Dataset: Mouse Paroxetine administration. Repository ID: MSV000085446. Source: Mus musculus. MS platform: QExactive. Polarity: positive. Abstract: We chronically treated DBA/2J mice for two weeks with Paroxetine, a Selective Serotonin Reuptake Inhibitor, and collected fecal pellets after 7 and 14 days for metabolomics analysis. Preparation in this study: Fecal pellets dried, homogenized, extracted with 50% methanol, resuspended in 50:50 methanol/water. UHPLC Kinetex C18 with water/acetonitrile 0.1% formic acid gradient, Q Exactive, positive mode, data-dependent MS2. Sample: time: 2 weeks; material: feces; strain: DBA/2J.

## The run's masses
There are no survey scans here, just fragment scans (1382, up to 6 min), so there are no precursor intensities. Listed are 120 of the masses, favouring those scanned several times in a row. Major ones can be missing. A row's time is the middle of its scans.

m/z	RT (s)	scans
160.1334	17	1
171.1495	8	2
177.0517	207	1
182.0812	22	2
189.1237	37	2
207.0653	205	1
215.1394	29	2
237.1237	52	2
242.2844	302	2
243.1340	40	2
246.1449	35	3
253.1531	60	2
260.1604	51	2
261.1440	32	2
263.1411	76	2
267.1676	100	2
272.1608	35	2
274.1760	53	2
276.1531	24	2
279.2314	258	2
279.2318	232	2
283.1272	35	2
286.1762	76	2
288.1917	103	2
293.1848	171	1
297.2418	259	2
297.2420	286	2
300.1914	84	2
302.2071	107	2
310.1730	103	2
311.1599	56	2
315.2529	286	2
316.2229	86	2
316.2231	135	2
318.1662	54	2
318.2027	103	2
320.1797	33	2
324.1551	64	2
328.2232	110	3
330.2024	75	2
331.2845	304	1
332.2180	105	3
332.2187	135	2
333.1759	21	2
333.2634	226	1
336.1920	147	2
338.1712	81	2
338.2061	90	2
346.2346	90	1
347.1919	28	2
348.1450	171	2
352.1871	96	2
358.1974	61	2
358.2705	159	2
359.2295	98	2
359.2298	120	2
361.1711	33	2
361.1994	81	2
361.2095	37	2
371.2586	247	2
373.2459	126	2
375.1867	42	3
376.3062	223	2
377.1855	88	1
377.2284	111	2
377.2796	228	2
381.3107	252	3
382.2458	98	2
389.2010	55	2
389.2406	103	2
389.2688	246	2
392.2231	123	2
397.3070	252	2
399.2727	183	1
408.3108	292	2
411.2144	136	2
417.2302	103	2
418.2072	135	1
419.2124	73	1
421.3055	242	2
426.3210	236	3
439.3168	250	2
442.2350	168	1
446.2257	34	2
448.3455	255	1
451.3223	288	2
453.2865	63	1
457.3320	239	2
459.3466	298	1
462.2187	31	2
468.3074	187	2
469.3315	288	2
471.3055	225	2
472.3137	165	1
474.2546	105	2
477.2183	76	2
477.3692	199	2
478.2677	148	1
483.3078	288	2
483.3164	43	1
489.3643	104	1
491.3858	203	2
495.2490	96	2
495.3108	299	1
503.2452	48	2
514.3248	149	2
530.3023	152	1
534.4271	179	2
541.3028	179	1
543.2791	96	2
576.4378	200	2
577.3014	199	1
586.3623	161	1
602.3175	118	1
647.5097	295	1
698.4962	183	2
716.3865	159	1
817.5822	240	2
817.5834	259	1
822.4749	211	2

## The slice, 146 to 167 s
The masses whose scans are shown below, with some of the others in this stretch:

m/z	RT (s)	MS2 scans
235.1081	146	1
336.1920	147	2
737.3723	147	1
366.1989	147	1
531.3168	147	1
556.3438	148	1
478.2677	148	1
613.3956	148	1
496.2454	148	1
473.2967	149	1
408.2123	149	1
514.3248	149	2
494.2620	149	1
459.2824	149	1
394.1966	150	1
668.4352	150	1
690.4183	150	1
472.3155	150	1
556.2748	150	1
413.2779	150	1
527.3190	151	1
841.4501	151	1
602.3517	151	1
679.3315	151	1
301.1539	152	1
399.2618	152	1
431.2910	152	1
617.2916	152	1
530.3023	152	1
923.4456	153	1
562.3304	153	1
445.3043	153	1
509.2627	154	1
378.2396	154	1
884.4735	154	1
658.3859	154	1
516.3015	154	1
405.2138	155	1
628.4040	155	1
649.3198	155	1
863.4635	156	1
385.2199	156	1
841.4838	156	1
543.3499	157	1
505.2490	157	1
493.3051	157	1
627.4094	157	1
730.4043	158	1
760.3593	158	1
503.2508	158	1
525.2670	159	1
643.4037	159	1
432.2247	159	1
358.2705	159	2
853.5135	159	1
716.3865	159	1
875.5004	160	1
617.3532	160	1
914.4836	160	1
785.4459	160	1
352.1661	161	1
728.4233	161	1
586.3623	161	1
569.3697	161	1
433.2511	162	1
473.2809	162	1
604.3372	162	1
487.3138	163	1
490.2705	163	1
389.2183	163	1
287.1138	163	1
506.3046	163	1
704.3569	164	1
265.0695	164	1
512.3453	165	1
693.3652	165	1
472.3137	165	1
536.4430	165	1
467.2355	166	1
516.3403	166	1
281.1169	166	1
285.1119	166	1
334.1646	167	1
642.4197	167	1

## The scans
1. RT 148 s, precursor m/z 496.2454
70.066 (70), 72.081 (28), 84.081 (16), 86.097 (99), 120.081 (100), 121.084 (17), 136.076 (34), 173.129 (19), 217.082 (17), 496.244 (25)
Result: Small ions: 173.129 C8H17N2O2+, 136.076 C8H10NO+, 86.097 C5H12N+, 84.081 C5H10N+, 72.081 C4H10N+, 70.066 C4H8N+. Possible markers: 136.076 (tyrosine immonium), 86.097 (leucine or isoleucine immonium), 84.081 (lysine or pipecolate immonium).

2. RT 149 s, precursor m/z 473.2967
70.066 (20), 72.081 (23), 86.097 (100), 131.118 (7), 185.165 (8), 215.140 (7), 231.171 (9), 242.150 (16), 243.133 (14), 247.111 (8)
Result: The ion is C22H41N4O7+.
Fragment ions: 243.133 C11H19N2O4+; 242.150 C11H20N3O3+; 231.171 C11H23N2O3+; 215.140 C10H19N2O3+; 185.165 C10H21N2O+; 131.118 C6H15N2O+; 86.097 C5H12N+; 72.081 C4H10N+; 70.066 C4H8N+

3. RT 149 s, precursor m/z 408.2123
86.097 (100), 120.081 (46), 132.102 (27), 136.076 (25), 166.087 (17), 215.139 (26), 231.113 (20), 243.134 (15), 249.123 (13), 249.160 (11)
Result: C20H30N3O6+; most likely C20H29N3O6 as [M+H]+. No structure assigned. Class: Polypeptides.
Fragment ions: 249.160 C14H21N2O2+; 249.123 C13H17N2O3+; 243.134 C11H19N2O4+; 231.113 C13H15N2O2+; 215.139 C10H19N2O3+; 166.087 C9H12NO2+; 136.076 C8H10NO+; 132.102 C6H14NO2+; 86.097 C5H12N+
Candidates for C20H29N3O6 [M+H]+, with the chance of each: 0.10 Glu-Phe-Ile, CCC(C)C(NC(=O)C(Cc1ccccc1)NC(=O)C(N)CCC(=O)O)C(=O)O; 0.07 Glu-Ile-Phe, CCC(C)C(NC(=O)C(N)CCC(=O)O)C(=O)NC(Cc1ccccc1)C(=O)O; 0.83 none of these

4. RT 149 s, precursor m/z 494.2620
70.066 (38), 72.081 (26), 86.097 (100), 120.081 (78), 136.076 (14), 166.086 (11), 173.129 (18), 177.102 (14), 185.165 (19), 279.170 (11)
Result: Ion formula probably C23H36N5O7+.
Fragment ions: 279.170 C15H23N2O3+; 185.165 C10H21N2O+; 177.102 C10H13N2O+; 173.129 C8H17N2O2+; 166.086 C9H12NO2+; 136.076 C8H10NO+; 86.097 C5H12N+; 72.081 C4H10N+; 70.066 C4H8N+

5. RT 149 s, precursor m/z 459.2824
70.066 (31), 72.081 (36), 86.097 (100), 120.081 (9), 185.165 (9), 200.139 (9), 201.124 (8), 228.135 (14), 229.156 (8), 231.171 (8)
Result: Ion formula probably C21H39N4O7+.
Fragment ions: 231.171 C11H23N2O3+; 229.156 C11H21N2O3+; 228.135 C10H18N3O3+; 201.124 C9H17N2O3+; 200.139 C9H18N3O2+; 185.165 C10H21N2O+; 86.097 C5H12N+; 72.081 C4H10N+; 70.066 C4H8N+

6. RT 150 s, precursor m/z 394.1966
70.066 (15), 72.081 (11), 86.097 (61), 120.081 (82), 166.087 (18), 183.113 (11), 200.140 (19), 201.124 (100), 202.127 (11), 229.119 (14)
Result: C19H28N3O6+; most likely C19H27N3O6 as [M+H]+. No structure assigned. Class: Polypeptides.
Fragment ions: 229.119 C10H17N2O4+; 201.124 C9H17N2O3+; 200.140 C9H18N3O2+; 183.113 C9H15N2O2+; 166.087 C9H12NO2+; 86.097 C5H12N+; 72.081 C4H10N+; 70.066 C4H8N+
Candidates for C19H27N3O6 [M+H]+, with the chance of each: 0.52 Asp-Ile-Phe, CCC(C)C(NC(=O)C(N)CC(=O)O)C(=O)NC(Cc1ccccc1)C(=O)O; 0.07 Asp-Leu-Phe, CC(C)CC(NC(=O)C(N)CC(=O)O)C(=O)NC(Cc1ccccc1)C(=O)O; 0.41 none of these

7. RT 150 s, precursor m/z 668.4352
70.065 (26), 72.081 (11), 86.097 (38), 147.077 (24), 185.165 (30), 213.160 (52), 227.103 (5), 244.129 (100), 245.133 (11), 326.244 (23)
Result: C32H58N7O8+; most likely C32H57N7O8 as [M+H]+. No structure assigned.
Fragment ions: 326.244 C17H32N3O3+; 244.129 C10H18N3O4+; 227.103 C10H15N2O4+; 213.160 C11H21N2O2+; 185.165 C10H21N2O+; 147.077 C5H11N2O3+; 86.097 C5H12N+; 72.081 C4H10N+; 70.065 C4H8N+

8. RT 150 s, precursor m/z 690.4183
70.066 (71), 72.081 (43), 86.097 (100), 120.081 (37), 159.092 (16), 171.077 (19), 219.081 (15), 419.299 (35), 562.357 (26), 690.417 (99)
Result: Comes out with scan 7, and together they fit one molecule, C32H57N7O8, as [M+H]+ there and [M+Na]+ here. That would make the ion C32H57N7NaO8+.
Fragment ions: 690.417 C32H57N7NaO8+ precursor; 171.077 C7H11N2O3+; 159.092 C10H11N2+; 86.097 C5H12N+; 72.081 C4H10N+; 70.066 C4H8N+

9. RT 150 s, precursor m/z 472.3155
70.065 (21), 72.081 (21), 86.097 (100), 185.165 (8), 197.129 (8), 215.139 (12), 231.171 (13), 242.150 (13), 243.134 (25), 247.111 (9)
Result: C22H42N5O6+; most likely C22H41N5O6 as [M+H]+. No structure assigned.
Fragment ions: 243.134 C11H19N2O4+; 242.150 C11H20N3O3+; 231.171 C11H23N2O3+; 215.139 C10H19N2O3+; 197.129 C10H17N2O2+; 185.165 C10H21N2O+; 86.097 C5H12N+; 72.081 C4H10N+; 70.065 C4H8N+

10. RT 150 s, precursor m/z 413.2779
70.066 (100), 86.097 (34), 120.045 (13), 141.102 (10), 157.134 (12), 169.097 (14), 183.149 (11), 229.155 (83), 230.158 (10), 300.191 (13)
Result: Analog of diprotin A (CCC(C)C(N)C(=O)N1CCCC1C(=O)NC(C(=O)O)C(C)CC); mass difference +71.0371, +C3H5NO. Formula C20H36N4O5, [M+H]+. Treat the relationship as a lead only.
Fragment ions: 300.191 C14H26N3O4+; 229.155 C11H21N2O3+; 183.149 C10H19N2O+; 169.097 C8H13N2O2+; 157.134 C8H17N2O+; 141.102 C7H13N2O+; 86.097 C5H12N+; 70.066 C4H8N+

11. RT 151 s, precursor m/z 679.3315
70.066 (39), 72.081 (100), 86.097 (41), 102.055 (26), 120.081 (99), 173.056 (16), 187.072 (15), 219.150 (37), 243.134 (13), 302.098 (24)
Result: C31H47N6O11+; most likely C31H46N6O11 as [M+H]+. No structure assigned. Class: Polypeptides.
Fragment ions: 219.150 C13H19N2O+; 187.072 C7H11N2O4+; 173.056 C6H9N2O4+; 102.055 C4H8NO2+; 86.097 C5H12N+; 72.081 C4H10N+; 70.066 C4H8N+

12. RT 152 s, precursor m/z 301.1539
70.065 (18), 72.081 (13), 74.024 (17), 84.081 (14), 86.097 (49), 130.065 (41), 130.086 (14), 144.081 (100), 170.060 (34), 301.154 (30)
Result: The ion is C17H21N2O3+.
Fragment ions: 301.154 C17H21N2O3+ precursor; 170.060 C11H8NO+; 144.081 C10H10N+; 130.086 C6H12NO2+; 130.065 C9H8N+; 86.097 C5H12N+; 84.081 C5H10N+; 74.024 C2H4NO2+; 72.081 C4H10N+; 70.065 C4H8N+

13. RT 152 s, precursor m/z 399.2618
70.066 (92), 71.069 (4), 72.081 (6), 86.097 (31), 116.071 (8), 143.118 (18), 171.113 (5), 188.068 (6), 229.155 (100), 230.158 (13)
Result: C19H35N4O5+; most likely C19H34N4O5 as [M+H]+. No structure assigned. Class: Polypeptides.
Fragment ions: 229.155 C11H21N2O3+; 171.113 C8H15N2O2+; 143.118 C7H15N2O+; 116.071 C5H10NO2+; 86.097 C5H12N+; 72.081 C4H10N+; 70.066 C4H8N+
Candidates for C19H34N4O5 [M+H]+, with the chance of each: 0.07 CCC(C)C(NC(=O)CN)C(=O)NC(C(=O)N1CCCC1C(=O)O)C(C)CC (in silico); 0.06 CCC(C)C(NC(=O)CN)C(=O)NC(CC(C)C)C(=O)N1CCCC1C(=O)O (in silico); 0.87 none of these

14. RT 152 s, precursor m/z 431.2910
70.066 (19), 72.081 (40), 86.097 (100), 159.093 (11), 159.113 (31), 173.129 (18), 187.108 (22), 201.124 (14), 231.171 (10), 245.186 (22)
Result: Formula candidates: C25H39N2O4+, score 0.69. If right, neutral C25H38N2O4, [M+H]+. Under C25H39N2O4+: fragments: 245.186 C12H25N2O3+, 231.171 C11H23N2O3+, 201.124 C9H17N2O3+, 187.108 C8H15N2O3+, 173.129 C8H17N2O2+, 159.113 C7H15N2O2+, 159.093 C10H11N2+, 86.097 C5H12N+, 72.081 C4H10N+, 70.066 C4H8N+.

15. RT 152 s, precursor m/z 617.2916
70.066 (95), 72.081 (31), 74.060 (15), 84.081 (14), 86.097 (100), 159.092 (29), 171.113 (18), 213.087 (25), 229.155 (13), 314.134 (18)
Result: Ion formula probably C29H41N6O9+. This spectrum alone may not be enough to confirm it.
Fragment ions: 314.134 C13H20N3O6+; 229.155 C11H21N2O3+; 213.087 C9H13N2O4+; 171.113 C8H15N2O2+; 159.092 C10H11N2+; 86.097 C5H12N+; 84.081 C5H10N+; 74.060 C3H8NO+; 72.081 C4H10N+; 70.066 C4H8N+

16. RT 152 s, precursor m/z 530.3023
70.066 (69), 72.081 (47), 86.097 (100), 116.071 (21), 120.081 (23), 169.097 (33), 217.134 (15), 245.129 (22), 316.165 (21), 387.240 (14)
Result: Small ions: 169.097 C8H13N2O2+, 116.071 C5H10NO2+, 86.097 C5H12N+, 72.081 C4H10N+, 70.066 C4H8N+. Possible markers: 86.097 (leucine or isoleucine immonium), 70.066 (proline immonium). Formula candidates: C32H40N3O4+, score 0.16.

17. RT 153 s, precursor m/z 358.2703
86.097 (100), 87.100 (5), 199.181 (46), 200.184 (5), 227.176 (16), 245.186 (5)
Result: C18H36N3O4+; most likely C18H35N3O4 as [M+H]+. No structure assigned.
Fragment ions: 245.186 C12H25N2O3+; 227.176 C12H23N2O2+; 199.181 C11H23N2O+; 86.097 C5H12N+
Candidates for C18H35N3O4 [M+H]+, with the chance of each: 0.15 Leu-leu-leu, CC(C)CC(N)C(=O)NC(CC(C)C)C(=O)NC(CC(C)C)C(=O)O; 0.04 Ile-Ile-Ile, CCC(C)C(N)C(=O)NC(C(=O)NC(C(=O)O)C(C)CC)C(C)CC; 0.81 none of these

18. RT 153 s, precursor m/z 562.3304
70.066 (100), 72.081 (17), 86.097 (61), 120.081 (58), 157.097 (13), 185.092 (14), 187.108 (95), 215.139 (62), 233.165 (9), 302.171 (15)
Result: Small ions: 157.097 C7H13N2O2+, 86.097 C5H12N+, 72.081 C4H10N+, 70.066 C4H8N+. Possible markers: 86.097 (leucine or isoleucine immonium), 70.066 (proline immonium). Formula candidates: C30H48N3O5S+, score 0.30.

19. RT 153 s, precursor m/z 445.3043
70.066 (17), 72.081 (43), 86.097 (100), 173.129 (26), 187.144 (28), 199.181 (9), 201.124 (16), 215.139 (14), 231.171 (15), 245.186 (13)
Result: C21H41N4O6+; most likely C21H40N4O6 as [M+H]+. No structure assigned.
Fragment ions: 245.186 C12H25N2O3+; 231.171 C11H23N2O3+; 215.139 C10H19N2O3+; 201.124 C9H17N2O3+; 199.181 C11H23N2O+; 187.144 C9H19N2O2+; 173.129 C8H17N2O2+; 86.097 C5H12N+; 72.081 C4H10N+; 70.066 C4H8N+

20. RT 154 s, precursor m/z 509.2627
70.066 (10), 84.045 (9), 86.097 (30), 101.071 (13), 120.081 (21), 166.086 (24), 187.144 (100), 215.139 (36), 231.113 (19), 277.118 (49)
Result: C24H37N4O8+; most likely C24H36N4O8 as [M+H]+. No structure assigned.
Fragment ions: 277.118 C14H17N2O4+; 231.113 C13H15N2O2+; 215.139 C10H19N2O3+; 187.144 C9H19N2O2+; 166.086 C9H12NO2+; 101.071 C4H9N2O+; 86.097 C5H12N+; 84.045 C4H6NO+; 70.066 C4H8N+

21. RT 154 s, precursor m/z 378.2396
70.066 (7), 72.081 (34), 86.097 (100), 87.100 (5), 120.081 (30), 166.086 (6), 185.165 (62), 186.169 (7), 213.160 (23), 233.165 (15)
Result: C20H32N3O4+; most likely C20H31N3O4 as [M+H]+. No structure assigned. Class: Polypeptides.
Fragment ions: 233.165 C14H21N2O+; 213.160 C11H21N2O2+; 185.165 C10H21N2O+; 166.086 C9H12NO2+; 86.097 C5H12N+; 72.081 C4H10N+; 70.066 C4H8N+
Candidates for C20H31N3O4 [M+H]+, with the chance of each: 0.19 Val-Leu-Phe, CC(C)CC(NC(=O)C(N)C(C)C)C(=O)NC(Cc1ccccc1)C(=O)O; 0.08 Val-Ile-Phe, CCC(C)C(NC(=O)C(N)C(C)C)C(=O)NC(Cc1ccccc1)C(=O)O; 0.73 none of these

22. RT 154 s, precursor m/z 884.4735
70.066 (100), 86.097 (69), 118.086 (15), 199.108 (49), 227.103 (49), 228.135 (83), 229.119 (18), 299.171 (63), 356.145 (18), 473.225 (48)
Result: C39H66N9O14+; most likely C39H65N9O14 as [M+H]+. No structure assigned.
Fragment ions: 229.119 C10H17N2O4+; 228.135 C10H18N3O3+; 227.103 C10H15N2O4+; 199.108 C9H15N2O3+; 118.086 C5H12NO2+; 86.097 C5H12N+; 70.066 C4H8N+

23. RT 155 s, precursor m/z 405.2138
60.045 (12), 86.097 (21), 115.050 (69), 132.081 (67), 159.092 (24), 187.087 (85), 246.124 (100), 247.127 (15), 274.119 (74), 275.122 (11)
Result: Tentatively CCC(C)C(NC(=O)C(Cc1c[nH]c2ccccc12)NC(=O)C(N)CO)C(=O)O or a related isomer (C20H28N4O5, [M+H]+). Class: Carboxylic acids and derivatives.
Fragment ions: 274.119 C14H16N3O3+; 246.124 C13H16N3O2+; 187.087 C11H11N2O+; 159.092 C10H11N2+; 132.081 C9H10N+; 115.050 C4H7N2O2+; 86.097 C5H12N+; 60.045 C2H6NO+
Candidates for C20H28N4O5 [M+H]+, with the chance of each: 0.14 CCC(C)C(NC(=O)C(Cc1c[nH]c2ccccc12)NC(=O)C(N)CO)C(=O)O; 0.10 CC(C)CC(NC(=O)C(Cc1c[nH]c2ccccc12)NC(=O)C(N)CO)C(=O)O; 0.76 none of these

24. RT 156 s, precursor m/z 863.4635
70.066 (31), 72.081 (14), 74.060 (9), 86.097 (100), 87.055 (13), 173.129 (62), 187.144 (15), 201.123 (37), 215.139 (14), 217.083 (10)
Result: C42H64N8NaO10+; most likely C42H64N8O10 as [M+Na]+. No structure assigned. This ion alone may not settle the call.
Fragment ions: 215.139 C10H19N2O3+; 201.123 C9H17N2O3+; 187.144 C9H19N2O2+; 173.129 C8H17N2O2+; 87.055 C3H7N2O+; 86.097 C5H12N+; 74.060 C3H8NO+; 72.081 C4H10N+; 70.066 C4H8N+

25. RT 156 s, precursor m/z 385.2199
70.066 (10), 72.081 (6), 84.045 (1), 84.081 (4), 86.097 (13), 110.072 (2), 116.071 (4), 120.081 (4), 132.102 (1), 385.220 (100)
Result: Small ions: 132.102 C6H14NO2+, 116.071 C5H10NO2+, 86.097 C5H12N+, 84.081 C5H10N+, 84.045 C4H6NO+, 72.081 C4H10N+, 70.066 C4H8N+. Possible markers: 86.097 (leucine or isoleucine immonium), 84.081 (lysine or pipecolate immonium), 70.066 (proline immonium).

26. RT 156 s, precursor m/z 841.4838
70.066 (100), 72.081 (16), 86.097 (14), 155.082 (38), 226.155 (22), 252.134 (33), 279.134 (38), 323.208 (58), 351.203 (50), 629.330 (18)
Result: Elutes with scan 24, and the two masses fit one molecule, C42H64N8O10, as [M+Na]+ there and [M+H]+ here. The ion is then C42H65N8O10+.
Fragment ions: 279.134 C14H19N2O4+; 252.134 C12H18N3O3+; 226.155 C11H20N3O2+; 155.082 C7H11N2O2+; 86.097 C5H12N+; 72.081 C4H10N+; 70.066 C4H8N+

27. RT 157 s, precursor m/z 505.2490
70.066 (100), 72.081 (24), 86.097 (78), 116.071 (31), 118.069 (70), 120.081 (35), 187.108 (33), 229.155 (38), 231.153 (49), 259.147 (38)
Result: Small ions: 116.071 C5H10NO2+, 86.097 C5H12N+, 72.081 C4H10N+, 70.066 C4H8N+. Possible markers: 86.097 (leucine or isoleucine immonium), 70.066 (proline immonium).

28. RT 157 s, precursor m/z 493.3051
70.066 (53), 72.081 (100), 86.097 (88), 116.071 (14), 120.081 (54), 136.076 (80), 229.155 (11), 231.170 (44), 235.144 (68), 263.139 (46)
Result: Ion formula probably C22H45N4O6S+. This ion alone may not settle the call.
Fragment ions: 263.139 C14H19N2O3+; 235.144 C13H19N2O2+; 231.170 C11H23N2O3+; 229.155 C11H21N2O3+; 136.076 C8H10NO+; 116.071 C5H10NO2+; 86.097 C5H12N+; 72.081 C4H10N+; 70.066 C4H8N+

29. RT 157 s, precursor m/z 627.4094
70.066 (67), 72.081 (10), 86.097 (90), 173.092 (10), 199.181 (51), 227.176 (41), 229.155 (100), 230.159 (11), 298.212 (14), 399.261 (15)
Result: Ion formula probably C30H55N6O8+.
Fragment ions: 399.261 C19H35N4O5+; 298.212 C15H28N3O3+; 229.155 C11H21N2O3+; 227.176 C12H23N2O2+; 199.181 C11H23N2O+; 173.092 C7H13N2O3+; 86.097 C5H12N+; 72.081 C4H10N+; 70.066 C4H8N+

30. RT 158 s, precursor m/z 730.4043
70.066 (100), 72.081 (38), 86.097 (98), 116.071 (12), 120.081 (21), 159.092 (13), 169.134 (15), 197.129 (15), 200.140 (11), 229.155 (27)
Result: Small ions: 159.092 C10H11N2+, 116.071 C5H10NO2+, 86.097 C5H12N+, 72.081 C4H10N+, 70.066 C4H8N+. Possible markers: 86.097 (leucine or isoleucine immonium), 70.066 (proline immonium).

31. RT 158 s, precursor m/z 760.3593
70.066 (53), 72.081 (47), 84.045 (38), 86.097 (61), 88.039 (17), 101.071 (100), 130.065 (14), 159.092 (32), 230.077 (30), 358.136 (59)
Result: Small ions: 159.092 C10H11N2+, 130.065 C9H8N+, 101.071 C4H9N2O+, 88.039 C3H6NO2+, 86.097 C5H12N+, 84.045 C4H6NO+, 72.081 C4H10N+, 70.066 C4H8N+. Possible markers: 159.092 (tryptophan immonium), 84.045 (glutamate or glutamine fragment), 70.066 (proline immonium).

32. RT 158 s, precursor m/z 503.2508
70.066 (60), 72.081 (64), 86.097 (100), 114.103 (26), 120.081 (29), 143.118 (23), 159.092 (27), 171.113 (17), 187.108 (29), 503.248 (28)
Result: C25H35N4O7+; most likely C25H34N4O7 as [M+H]+. No structure assigned. A better scan would help confirm this.
Fragment ions: 503.248 C25H35N4O7+ precursor; 187.108 C8H15N2O3+; 171.113 C8H15N2O2+; 159.092 C10H11N2+; 143.118 C7H15N2O+; 114.103 C5H12N3+; 86.097 C5H12N+; 72.081 C4H10N+; 70.066 C4H8N+

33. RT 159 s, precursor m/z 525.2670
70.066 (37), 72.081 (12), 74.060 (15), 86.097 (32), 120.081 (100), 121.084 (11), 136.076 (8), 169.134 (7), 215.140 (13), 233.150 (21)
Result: Small ions: 169.134 C9H17N2O+, 136.076 C8H10NO+, 86.097 C5H12N+, 74.060 C3H8NO+, 72.081 C4H10N+, 70.066 C4H8N+. Possible markers: 86.097 (leucine or isoleucine immonium), 70.066 (proline immonium). Formula candidates: C22H41N2O12+, score 0.11.

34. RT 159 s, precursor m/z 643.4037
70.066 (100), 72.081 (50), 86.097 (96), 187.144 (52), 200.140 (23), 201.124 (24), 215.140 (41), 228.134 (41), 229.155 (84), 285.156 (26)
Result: C30H55N6O9+; most likely C30H54N6O9 as [M+H]+. No structure assigned.
Fragment ions: 229.155 C11H21N2O3+; 228.134 C10H18N3O3+; 215.140 C10H19N2O3+; 201.124 C9H17N2O3+; 200.140 C9H18N3O2+; 187.144 C9H19N2O2+; 86.097 C5H12N+; 72.081 C4H10N+; 70.066 C4H8N+

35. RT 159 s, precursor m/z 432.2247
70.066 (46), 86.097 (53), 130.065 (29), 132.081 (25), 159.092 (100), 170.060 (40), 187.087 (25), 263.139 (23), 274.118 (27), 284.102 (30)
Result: Tentatively CCC(C)C(NC(=O)C(CC(N)=O)NC(=O)C(N)Cc1c[nH]c2ccccc12)C(=O)O or a related isomer (C21H29N5O5, [M+H]+). Class: Polypeptides.
Fragment ions: 284.102 C15H14N3O3+; 274.118 C14H16N3O3+; 263.139 C14H19N2O3+; 187.087 C11H11N2O+; 170.060 C11H8NO+; 159.092 C10H11N2+; 132.081 C9H10N+; 130.065 C9H8N+; 86.097 C5H12N+; 70.066 C4H8N+

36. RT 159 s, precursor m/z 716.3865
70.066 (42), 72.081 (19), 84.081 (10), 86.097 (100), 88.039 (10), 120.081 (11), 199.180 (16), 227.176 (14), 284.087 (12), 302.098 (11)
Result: Small ions: 88.039 C3H6NO2+, 86.097 C5H12N+, 84.081 C5H10N+, 72.081 C4H10N+, 70.066 C4H8N+. Possible markers: 86.097 (leucine or isoleucine immonium), 70.066 (proline immonium).

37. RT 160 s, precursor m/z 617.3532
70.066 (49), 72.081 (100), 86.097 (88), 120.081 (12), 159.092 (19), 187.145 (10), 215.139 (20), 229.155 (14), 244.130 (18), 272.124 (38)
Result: Small ions: 159.092 C10H11N2+, 86.097 C5H12N+, 72.081 C4H10N+, 70.066 C4H8N+. Possible markers: 159.092 (tryptophan immonium), 86.097 (leucine or isoleucine immonium), 70.066 (proline immonium).

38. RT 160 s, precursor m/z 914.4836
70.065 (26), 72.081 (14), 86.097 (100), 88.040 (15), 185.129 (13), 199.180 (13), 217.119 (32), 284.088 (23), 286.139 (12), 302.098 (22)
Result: Ion formula probably C40H68N9O15+.
Fragment ions: 286.139 C12H20N3O5+; 284.088 C11H14N3O6+; 217.119 C9H17N2O4+; 199.180 C11H23N2O+; 185.129 C9H17N2O2+; 88.040 C3H6NO2+; 86.097 C5H12N+; 72.081 C4H10N+; 70.065 C4H8N+

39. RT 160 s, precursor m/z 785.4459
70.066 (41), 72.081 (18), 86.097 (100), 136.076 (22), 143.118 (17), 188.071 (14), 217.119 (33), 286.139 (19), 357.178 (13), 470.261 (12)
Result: Small ions: 143.118 C7H15N2O+, 136.076 C8H10NO+, 86.097 C5H12N+, 72.081 C4H10N+, 70.066 C4H8N+. Possible markers: 136.076 (tyrosine immonium), 86.097 (leucine or isoleucine immonium), 70.066 (proline immonium).

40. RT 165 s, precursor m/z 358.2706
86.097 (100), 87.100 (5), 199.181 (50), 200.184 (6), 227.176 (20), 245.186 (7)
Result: C18H36N3O4+; most likely C18H35N3O4 as [M+H]+. No structure assigned.
Fragment ions: 245.186 C12H25N2O3+; 227.176 C12H23N2O2+; 199.181 C11H23N2O+; 86.097 C5H12N+
Candidates for C18H35N3O4 [M+H]+, with the chance of each: 0.15 Leu-leu-leu, CC(C)CC(N)C(=O)NC(CC(C)C)C(=O)NC(CC(C)C)C(=O)O; 0.04 Ile-Ile-Ile, CCC(C)C(N)C(=O)NC(C(=O)NC(C(=O)O)C(C)CC)C(C)CC; 0.81 none of these

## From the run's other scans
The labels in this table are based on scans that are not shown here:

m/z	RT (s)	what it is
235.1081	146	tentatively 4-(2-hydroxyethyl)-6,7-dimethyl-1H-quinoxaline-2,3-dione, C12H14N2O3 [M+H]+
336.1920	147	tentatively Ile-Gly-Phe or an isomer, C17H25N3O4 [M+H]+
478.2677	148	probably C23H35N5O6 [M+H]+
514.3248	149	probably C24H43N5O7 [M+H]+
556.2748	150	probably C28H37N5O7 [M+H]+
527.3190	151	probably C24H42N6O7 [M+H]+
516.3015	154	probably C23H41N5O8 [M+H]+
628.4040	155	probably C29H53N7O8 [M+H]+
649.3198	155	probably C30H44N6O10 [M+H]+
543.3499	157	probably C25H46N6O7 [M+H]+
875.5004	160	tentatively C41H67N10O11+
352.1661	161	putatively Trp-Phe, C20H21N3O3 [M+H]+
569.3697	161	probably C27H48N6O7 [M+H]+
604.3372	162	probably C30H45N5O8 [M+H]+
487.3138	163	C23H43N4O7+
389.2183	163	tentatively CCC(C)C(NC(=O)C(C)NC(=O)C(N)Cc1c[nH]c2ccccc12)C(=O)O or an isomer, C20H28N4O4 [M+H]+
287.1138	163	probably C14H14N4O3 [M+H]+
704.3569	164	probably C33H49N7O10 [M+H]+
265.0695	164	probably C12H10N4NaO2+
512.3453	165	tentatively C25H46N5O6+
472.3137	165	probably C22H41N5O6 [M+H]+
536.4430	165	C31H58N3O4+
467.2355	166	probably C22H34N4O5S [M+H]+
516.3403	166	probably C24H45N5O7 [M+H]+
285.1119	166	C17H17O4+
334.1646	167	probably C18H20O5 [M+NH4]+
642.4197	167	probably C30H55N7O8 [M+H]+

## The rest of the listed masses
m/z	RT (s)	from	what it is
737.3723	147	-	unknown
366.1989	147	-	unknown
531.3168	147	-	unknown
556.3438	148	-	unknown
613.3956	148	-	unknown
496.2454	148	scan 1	unknown
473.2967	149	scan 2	C22H41N4O7+
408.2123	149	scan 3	probably C20H29N3O6 [M+H]+
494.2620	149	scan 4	tentatively C23H36N5O7+
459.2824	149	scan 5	tentatively C21H39N4O7+
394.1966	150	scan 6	probably C19H27N3O6 [M+H]+
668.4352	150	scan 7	probably C32H57N7O8 [M+H]+
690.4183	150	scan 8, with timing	probably [M+Na]+ of the molecule that gives 668.4352 (C32H57N7O8)
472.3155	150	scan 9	probably C22H41N5O6 [M+H]+
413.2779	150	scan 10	probably C20H36N4O5 [M+H]+
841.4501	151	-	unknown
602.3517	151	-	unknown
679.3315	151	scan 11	probably C31H46N6O11 [M+H]+
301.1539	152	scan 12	C17H21N2O3+
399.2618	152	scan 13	probably C19H34N4O5 [M+H]+
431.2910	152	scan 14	unknown
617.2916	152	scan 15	tentatively C29H41N6O9+
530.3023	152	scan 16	unknown
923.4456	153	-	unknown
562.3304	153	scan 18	unknown
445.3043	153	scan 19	probably C21H40N4O6 [M+H]+
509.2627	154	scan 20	probably C24H36N4O8 [M+H]+
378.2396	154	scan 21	probably C20H31N3O4 [M+H]+
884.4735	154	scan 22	probably C39H65N9O14 [M+H]+
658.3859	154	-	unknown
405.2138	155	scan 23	tentatively CCC(C)C(NC(=O)C(Cc1c[nH]c2ccccc12)NC(=O)C(N)CO)C(=O)O or an isomer, C20H28N4O5 [M+H]+
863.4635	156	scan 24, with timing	probably [M+Na]+ of the molecule that gives 841.4838 (C42H64N8O10)
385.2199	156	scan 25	unknown
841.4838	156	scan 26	probably C42H64N8O10 [M+H]+
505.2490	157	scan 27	unknown
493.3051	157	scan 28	tentatively C22H45N4O6S+
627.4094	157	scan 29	tentatively C30H55N6O8+
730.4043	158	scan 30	unknown
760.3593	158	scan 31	unknown
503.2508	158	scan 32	probably C25H34N4O7 [M+H]+
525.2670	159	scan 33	unknown
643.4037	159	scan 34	probably C30H54N6O9 [M+H]+
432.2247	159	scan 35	tentatively CCC(C)C(NC(=O)C(CC(N)=O)NC(=O)C(N)Cc1c[nH]c2ccccc12)C(=O)O or an isomer, C21H29N5O5 [M+H]+
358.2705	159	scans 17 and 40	probably C18H35N3O4 [M+H]+
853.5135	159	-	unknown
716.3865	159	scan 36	unknown
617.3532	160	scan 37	unknown
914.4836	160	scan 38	tentatively C40H68N9O15+
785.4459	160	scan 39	unknown
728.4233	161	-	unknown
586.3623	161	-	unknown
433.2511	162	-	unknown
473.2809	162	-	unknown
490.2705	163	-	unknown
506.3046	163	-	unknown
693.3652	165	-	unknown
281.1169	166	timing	probably [M+H-2H2O]+ of the molecule that gives 334.1646 (C18H20O5)

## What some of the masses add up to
- At 150 s, 2 masses probably come from one molecule, C32H57N7O8: 668.4352 [M+H]+ and 690.4183 [M+Na]+.
- At 156 s, 2 masses probably come from one molecule, C42H64N8O10: 841.4838 [M+H]+ and 863.4635 [M+Na]+.
- At 167 s, 2 masses probably come from one molecule, C18H20O5: 334.1646 [M+NH4]+ and 281.1169 [M+H-2H2O]+.